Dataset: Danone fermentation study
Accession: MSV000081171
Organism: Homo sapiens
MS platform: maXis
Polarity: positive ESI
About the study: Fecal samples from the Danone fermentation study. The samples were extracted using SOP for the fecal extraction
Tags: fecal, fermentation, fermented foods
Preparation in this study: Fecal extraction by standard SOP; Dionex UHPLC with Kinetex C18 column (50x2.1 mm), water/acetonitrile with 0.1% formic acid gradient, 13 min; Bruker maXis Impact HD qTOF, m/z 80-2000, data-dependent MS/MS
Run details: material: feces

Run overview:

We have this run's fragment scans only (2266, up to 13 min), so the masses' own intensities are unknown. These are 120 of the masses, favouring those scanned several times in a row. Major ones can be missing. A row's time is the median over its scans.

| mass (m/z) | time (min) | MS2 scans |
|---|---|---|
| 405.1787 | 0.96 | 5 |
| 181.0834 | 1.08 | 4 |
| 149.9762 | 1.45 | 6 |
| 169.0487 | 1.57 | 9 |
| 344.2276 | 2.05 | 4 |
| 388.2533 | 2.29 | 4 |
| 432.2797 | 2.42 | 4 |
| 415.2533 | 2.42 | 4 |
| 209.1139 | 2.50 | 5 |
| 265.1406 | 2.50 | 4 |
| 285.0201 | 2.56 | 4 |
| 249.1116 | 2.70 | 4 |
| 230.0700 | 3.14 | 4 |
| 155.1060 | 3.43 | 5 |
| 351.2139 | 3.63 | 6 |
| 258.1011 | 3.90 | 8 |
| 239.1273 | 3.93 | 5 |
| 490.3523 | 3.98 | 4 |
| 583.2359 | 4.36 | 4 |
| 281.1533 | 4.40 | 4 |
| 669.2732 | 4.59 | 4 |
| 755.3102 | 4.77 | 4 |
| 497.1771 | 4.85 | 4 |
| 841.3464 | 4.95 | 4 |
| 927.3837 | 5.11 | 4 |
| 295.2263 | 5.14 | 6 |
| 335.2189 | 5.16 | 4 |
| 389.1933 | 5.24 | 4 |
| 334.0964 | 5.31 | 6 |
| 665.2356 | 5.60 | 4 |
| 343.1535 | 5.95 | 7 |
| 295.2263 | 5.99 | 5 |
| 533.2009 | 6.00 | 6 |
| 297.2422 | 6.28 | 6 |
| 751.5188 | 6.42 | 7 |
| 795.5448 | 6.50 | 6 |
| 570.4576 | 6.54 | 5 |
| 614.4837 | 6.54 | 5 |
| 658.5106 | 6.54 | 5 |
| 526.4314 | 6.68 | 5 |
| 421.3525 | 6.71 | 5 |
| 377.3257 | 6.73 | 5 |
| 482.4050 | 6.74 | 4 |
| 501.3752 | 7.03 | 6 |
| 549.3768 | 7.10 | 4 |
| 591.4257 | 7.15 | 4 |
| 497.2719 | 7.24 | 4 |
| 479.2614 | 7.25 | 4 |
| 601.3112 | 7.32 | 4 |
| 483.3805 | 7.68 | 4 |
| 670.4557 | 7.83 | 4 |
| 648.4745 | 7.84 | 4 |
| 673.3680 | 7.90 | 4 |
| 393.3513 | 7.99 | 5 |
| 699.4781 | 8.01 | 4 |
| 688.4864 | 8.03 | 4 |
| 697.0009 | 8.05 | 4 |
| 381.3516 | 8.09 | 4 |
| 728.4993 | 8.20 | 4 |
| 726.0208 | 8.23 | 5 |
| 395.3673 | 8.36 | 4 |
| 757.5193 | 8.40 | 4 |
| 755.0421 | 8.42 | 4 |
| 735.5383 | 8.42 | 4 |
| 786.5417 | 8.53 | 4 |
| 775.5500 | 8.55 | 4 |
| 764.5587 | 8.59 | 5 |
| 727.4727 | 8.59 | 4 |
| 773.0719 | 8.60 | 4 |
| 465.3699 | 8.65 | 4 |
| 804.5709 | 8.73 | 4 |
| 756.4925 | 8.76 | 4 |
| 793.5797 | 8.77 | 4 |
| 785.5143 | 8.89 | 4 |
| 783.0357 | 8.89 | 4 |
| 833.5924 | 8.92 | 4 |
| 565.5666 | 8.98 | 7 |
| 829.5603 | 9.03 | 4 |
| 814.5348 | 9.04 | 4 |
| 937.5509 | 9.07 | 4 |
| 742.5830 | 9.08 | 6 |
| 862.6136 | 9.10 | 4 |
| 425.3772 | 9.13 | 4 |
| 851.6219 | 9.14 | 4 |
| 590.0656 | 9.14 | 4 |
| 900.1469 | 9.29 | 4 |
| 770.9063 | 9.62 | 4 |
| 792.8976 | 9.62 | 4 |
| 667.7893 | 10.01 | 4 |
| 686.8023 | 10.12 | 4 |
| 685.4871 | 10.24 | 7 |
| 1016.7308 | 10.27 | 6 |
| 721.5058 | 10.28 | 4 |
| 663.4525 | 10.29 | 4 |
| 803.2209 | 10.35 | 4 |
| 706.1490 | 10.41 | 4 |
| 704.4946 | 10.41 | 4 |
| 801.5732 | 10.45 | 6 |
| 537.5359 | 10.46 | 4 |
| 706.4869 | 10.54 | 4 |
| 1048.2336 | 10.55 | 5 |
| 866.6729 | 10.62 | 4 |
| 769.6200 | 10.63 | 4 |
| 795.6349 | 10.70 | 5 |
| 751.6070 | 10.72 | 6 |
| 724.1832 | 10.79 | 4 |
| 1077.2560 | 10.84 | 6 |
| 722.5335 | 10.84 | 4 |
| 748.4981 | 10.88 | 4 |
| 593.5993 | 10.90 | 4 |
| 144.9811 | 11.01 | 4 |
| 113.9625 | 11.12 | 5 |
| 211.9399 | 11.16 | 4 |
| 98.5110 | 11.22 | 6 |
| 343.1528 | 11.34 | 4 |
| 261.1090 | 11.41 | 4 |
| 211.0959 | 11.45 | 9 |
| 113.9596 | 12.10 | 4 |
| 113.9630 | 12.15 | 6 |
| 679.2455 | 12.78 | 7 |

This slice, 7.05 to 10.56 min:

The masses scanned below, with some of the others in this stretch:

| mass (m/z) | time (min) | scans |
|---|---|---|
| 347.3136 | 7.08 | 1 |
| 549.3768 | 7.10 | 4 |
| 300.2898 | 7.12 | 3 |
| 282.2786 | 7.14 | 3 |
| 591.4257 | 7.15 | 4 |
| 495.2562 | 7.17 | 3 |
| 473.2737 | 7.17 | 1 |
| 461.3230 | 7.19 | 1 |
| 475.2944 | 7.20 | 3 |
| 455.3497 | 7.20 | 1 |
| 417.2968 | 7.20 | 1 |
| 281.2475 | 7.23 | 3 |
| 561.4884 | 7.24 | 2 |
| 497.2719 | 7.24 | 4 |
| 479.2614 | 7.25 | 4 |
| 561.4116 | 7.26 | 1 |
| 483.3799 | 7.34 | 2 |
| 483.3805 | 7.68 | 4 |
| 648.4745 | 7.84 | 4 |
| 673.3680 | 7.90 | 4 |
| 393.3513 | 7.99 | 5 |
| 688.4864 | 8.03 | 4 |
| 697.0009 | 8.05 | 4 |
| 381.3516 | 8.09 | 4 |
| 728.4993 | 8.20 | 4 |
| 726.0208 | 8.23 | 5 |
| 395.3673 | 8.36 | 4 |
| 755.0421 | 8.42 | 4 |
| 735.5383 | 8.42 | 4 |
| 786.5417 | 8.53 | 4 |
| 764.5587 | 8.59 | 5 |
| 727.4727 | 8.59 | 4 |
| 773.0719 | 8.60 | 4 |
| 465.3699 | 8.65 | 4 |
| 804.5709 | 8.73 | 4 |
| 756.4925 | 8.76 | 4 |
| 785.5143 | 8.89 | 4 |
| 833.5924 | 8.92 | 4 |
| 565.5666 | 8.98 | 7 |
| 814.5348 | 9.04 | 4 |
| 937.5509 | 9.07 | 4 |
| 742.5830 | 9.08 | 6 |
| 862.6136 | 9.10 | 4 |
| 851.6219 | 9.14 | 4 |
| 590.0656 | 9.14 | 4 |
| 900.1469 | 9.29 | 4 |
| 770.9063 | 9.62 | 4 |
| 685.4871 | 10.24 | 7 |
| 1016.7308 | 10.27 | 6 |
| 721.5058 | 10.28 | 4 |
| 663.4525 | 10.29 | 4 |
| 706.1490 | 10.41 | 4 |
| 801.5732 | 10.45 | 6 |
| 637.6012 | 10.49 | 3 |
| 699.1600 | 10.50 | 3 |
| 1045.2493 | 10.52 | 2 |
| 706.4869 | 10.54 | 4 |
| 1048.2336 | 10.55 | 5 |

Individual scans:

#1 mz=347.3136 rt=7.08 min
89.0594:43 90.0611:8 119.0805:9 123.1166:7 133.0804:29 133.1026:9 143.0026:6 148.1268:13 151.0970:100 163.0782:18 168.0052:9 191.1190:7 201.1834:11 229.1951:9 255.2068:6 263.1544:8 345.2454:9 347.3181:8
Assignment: Small ions: 123.1166 C9H15+, 119.0805 C4H11N2O2+, 89.0594 C4H9O2+. Possible markers: 89.0594 (polyethylene glycol unit). Tentative formulas, best first: C20H43O4+, score 0.09. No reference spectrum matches.

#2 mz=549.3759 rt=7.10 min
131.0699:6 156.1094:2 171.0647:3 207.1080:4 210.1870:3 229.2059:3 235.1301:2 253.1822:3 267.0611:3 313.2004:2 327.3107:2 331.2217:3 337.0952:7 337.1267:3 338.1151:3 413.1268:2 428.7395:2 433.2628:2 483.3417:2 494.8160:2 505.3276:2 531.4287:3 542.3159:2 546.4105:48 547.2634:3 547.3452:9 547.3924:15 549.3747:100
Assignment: Ion formula probably C32H53O7+. This scan alone may not settle the call.

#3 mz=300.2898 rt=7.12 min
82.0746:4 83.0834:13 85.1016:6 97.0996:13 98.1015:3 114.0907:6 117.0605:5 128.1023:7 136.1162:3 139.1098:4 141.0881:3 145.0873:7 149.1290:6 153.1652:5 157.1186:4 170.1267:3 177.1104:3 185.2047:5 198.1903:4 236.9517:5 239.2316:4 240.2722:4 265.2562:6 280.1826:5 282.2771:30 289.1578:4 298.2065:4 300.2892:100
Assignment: The ion is C18H38NO2+.

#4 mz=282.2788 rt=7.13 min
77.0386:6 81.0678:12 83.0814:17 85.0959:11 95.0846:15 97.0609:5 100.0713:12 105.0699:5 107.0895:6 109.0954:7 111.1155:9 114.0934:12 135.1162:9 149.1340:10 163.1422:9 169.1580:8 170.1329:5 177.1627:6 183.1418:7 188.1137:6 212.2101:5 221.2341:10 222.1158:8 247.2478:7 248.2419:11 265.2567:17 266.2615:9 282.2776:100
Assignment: The ion is C18H36NO+.

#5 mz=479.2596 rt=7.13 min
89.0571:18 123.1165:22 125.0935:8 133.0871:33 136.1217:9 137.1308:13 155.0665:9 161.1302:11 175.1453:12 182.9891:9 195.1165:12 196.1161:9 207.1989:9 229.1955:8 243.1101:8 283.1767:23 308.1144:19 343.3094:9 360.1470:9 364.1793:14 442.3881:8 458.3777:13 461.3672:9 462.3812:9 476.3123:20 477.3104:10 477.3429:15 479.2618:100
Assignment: Ion formula probably C24H40NaO8+. This scan alone may not settle the call.

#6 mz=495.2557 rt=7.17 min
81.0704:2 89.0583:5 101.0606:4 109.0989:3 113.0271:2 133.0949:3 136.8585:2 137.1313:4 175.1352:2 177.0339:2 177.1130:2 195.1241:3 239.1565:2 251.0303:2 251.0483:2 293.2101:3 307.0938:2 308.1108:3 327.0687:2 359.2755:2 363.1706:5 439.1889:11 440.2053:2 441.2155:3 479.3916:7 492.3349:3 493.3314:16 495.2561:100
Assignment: Small ions: 137.1313 C10H17+, 81.0704 C6H9+. No formula scored well. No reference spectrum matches.

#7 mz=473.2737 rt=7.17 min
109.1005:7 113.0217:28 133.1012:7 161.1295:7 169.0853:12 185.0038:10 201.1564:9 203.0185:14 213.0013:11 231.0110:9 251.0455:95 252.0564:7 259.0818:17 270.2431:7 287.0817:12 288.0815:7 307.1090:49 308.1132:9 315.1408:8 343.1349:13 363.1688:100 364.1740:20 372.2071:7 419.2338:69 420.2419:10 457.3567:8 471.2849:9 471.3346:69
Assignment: Small ions: 133.1012 C10H13+, 109.1005 C8H13+. No formula scored well. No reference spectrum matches.

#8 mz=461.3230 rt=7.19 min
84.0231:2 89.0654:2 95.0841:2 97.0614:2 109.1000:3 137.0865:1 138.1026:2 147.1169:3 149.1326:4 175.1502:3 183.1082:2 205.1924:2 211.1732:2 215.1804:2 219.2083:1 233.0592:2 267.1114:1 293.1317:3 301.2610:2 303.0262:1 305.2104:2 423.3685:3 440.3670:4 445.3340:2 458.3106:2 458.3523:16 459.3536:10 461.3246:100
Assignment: Ion formula probably C28H45O5+. This scan alone may not settle the call.

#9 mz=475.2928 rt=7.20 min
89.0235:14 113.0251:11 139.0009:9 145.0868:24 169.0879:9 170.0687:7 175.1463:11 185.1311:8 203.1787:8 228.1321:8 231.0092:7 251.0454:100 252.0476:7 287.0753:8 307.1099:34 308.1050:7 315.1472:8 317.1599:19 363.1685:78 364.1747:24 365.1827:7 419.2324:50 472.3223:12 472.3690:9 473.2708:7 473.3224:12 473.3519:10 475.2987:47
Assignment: Ion formula probably C28H40N2NaO3+. This scan alone may not settle the call.

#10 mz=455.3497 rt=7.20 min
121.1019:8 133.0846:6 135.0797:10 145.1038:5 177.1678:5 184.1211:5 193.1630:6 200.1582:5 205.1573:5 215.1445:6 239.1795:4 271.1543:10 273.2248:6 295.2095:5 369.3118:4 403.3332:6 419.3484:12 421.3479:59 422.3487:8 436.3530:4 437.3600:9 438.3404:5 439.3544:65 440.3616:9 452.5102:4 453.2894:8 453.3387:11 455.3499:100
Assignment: The ion is C30H47O3+. This scan alone may not settle the call.

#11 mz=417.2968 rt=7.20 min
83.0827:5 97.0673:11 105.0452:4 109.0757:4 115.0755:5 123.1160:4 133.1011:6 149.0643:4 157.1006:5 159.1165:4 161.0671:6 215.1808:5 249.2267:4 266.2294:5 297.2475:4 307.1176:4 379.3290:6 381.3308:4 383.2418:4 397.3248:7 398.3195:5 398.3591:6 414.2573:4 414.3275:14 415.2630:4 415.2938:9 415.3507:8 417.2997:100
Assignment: Small ions: 159.1165 C12H15+, 157.1006 C12H13+, 133.1011 C10H13+, 123.1160 C9H15+, 115.0755 C6H11O2+, 109.0757 C6H9N2+. No formula scored well. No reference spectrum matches.

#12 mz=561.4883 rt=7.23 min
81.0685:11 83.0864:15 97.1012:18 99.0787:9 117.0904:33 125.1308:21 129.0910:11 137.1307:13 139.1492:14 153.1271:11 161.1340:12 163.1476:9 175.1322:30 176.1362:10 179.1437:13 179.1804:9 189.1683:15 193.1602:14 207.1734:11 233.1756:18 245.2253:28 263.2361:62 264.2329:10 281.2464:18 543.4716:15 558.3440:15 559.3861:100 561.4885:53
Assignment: The ion is C36H65O4+. This scan alone may not settle the call. (p = 0.98).
Peak formulas, by exact mass: 561.4885: C36H65O4+ (precursor); 281.2464: C18H33O2+; 263.2361: C18H31O+; 245.2253: C18H29+; 233.1756: C12H25O4+; 207.1734: C14H23O+; 179.1437: C12H19O+; 175.1322: C9H19O3+; 163.1476: C12H19+; 153.1271: C10H17O+; 129.0910: C7H13O2+; 117.0904: C6H13O2+; 97.1012: C7H13+; 83.0864: C6H11+

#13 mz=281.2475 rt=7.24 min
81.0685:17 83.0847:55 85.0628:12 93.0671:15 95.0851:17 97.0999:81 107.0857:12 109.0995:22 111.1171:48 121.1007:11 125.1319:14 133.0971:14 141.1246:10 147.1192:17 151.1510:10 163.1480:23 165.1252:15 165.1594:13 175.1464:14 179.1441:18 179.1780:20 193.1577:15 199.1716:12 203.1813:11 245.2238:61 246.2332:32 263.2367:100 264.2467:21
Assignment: The ion is C18H33O2+. This scan alone may not settle the call.

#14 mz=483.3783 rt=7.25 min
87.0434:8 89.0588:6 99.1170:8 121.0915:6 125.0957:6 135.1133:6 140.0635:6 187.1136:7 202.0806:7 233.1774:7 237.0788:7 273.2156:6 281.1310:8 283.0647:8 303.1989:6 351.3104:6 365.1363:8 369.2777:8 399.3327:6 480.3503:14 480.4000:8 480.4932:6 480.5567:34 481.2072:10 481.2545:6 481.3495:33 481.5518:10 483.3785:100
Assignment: Small ions: 99.1170 C7H15+, 89.0588 C4H9O2+, 87.0434 C4H7O2+. Possible markers: 89.0588 (polyethylene glycol unit). No formula scored well. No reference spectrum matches.

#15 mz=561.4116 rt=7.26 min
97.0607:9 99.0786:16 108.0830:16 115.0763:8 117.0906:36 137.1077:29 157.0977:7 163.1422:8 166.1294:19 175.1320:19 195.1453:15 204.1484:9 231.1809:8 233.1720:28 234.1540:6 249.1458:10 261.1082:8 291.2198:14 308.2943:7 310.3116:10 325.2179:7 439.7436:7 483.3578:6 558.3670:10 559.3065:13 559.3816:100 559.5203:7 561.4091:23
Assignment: Ion formula probably C34H57O6+. This scan alone may not settle the call. Much of the strong signal is not assigned to this ion.

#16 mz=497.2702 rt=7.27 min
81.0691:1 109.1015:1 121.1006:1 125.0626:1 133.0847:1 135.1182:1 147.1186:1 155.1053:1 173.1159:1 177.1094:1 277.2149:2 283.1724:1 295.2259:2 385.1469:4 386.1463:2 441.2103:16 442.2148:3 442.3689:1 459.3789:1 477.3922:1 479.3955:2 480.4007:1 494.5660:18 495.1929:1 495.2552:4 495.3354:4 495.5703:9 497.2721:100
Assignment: Ion formula probably C28H42NaO4S+. This scan alone may not settle the call.

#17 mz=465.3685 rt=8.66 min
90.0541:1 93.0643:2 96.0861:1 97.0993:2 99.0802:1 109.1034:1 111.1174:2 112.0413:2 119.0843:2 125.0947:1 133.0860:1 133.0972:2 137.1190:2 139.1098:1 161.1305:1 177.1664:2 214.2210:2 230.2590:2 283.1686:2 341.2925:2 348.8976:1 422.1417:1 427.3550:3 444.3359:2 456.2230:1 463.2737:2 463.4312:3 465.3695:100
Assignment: Ion formula probably C30H50NaO2+. This scan alone may not settle the call.

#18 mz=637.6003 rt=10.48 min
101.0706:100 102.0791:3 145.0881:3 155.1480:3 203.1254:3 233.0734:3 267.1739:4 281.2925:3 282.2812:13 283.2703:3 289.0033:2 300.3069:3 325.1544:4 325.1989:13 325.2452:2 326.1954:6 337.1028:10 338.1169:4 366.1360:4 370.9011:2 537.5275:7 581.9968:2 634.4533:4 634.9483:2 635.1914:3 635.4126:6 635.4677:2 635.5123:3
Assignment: Reads as inorganic or metal-containing ion. This scan alone may not settle the call. (p = 0.78)

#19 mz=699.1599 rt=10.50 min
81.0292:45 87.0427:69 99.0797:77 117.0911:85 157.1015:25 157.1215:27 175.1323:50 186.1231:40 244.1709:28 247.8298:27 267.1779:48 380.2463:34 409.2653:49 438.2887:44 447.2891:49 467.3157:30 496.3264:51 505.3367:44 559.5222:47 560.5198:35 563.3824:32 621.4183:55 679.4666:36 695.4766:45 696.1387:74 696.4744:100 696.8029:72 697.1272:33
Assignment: Small ions: 157.1015 C12H13+, 117.0911 C6H13O2+. No formula scored well. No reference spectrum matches.

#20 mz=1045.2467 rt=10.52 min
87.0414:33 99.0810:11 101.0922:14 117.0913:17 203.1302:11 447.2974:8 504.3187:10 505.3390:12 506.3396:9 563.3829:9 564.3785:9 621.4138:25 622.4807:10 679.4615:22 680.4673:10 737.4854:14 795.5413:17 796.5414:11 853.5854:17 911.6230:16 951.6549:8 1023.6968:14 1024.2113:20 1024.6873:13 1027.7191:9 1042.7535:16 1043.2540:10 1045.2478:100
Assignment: Small ions: 117.0913 C6H13O2+, 99.0810 C6H11O+. No formula scored well. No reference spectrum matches.

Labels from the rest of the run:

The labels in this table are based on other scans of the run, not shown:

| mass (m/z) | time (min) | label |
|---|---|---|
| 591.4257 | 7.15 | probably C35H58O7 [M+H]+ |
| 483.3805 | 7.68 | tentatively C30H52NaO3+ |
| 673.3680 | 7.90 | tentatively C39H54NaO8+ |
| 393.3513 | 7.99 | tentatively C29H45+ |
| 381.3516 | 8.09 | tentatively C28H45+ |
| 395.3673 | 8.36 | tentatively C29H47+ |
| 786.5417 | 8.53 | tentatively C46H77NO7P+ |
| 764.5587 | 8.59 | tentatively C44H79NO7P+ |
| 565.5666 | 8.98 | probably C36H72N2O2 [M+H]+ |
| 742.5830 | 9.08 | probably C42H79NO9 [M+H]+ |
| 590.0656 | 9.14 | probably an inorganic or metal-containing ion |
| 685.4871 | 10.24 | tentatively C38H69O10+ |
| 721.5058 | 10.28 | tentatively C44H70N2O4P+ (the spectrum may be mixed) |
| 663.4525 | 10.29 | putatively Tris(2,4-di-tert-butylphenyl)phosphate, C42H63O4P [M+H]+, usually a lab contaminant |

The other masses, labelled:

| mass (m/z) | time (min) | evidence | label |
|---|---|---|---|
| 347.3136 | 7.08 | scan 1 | unlabelled |
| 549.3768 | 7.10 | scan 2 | tentatively C32H53O7+ |
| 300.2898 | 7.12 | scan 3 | probably C18H38NO2+ |
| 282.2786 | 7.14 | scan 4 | probably C18H36NO+ |
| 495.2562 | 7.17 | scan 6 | unlabelled |
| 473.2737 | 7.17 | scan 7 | unlabelled |
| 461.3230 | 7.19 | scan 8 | tentatively C28H45O5+ |
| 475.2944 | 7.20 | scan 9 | tentatively C28H40N2NaO3+ |
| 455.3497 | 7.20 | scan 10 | probably C30H47O3+ |
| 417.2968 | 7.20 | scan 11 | unlabelled |
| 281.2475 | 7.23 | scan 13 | probably C18H33O2+ |
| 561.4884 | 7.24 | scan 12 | probably C36H65O4+ |
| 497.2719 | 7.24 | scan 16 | tentatively C28H42NaO4S+ |
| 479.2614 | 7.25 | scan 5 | tentatively C24H40NaO8+ |
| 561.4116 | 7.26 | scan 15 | tentatively C34H57O6+ (the spectrum may be mixed) |
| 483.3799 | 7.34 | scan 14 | unlabelled |
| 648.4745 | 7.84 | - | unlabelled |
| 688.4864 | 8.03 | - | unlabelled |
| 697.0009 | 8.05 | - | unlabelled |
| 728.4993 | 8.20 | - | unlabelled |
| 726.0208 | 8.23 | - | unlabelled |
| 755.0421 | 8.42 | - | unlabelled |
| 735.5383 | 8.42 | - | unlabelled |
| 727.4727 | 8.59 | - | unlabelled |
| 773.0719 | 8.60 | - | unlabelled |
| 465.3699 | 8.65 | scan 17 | tentatively C30H50NaO2+ |
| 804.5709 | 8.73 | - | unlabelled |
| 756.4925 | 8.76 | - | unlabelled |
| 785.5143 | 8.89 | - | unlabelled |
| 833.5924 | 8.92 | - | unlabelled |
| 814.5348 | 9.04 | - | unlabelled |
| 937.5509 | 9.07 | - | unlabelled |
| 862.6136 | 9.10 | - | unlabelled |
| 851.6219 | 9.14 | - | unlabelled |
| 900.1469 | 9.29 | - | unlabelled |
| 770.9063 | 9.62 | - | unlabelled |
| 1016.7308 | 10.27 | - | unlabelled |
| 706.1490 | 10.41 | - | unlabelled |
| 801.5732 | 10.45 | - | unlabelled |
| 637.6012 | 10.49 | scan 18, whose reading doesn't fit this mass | unlabelled |
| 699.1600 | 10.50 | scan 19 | unlabelled |
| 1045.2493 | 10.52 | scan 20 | unlabelled |
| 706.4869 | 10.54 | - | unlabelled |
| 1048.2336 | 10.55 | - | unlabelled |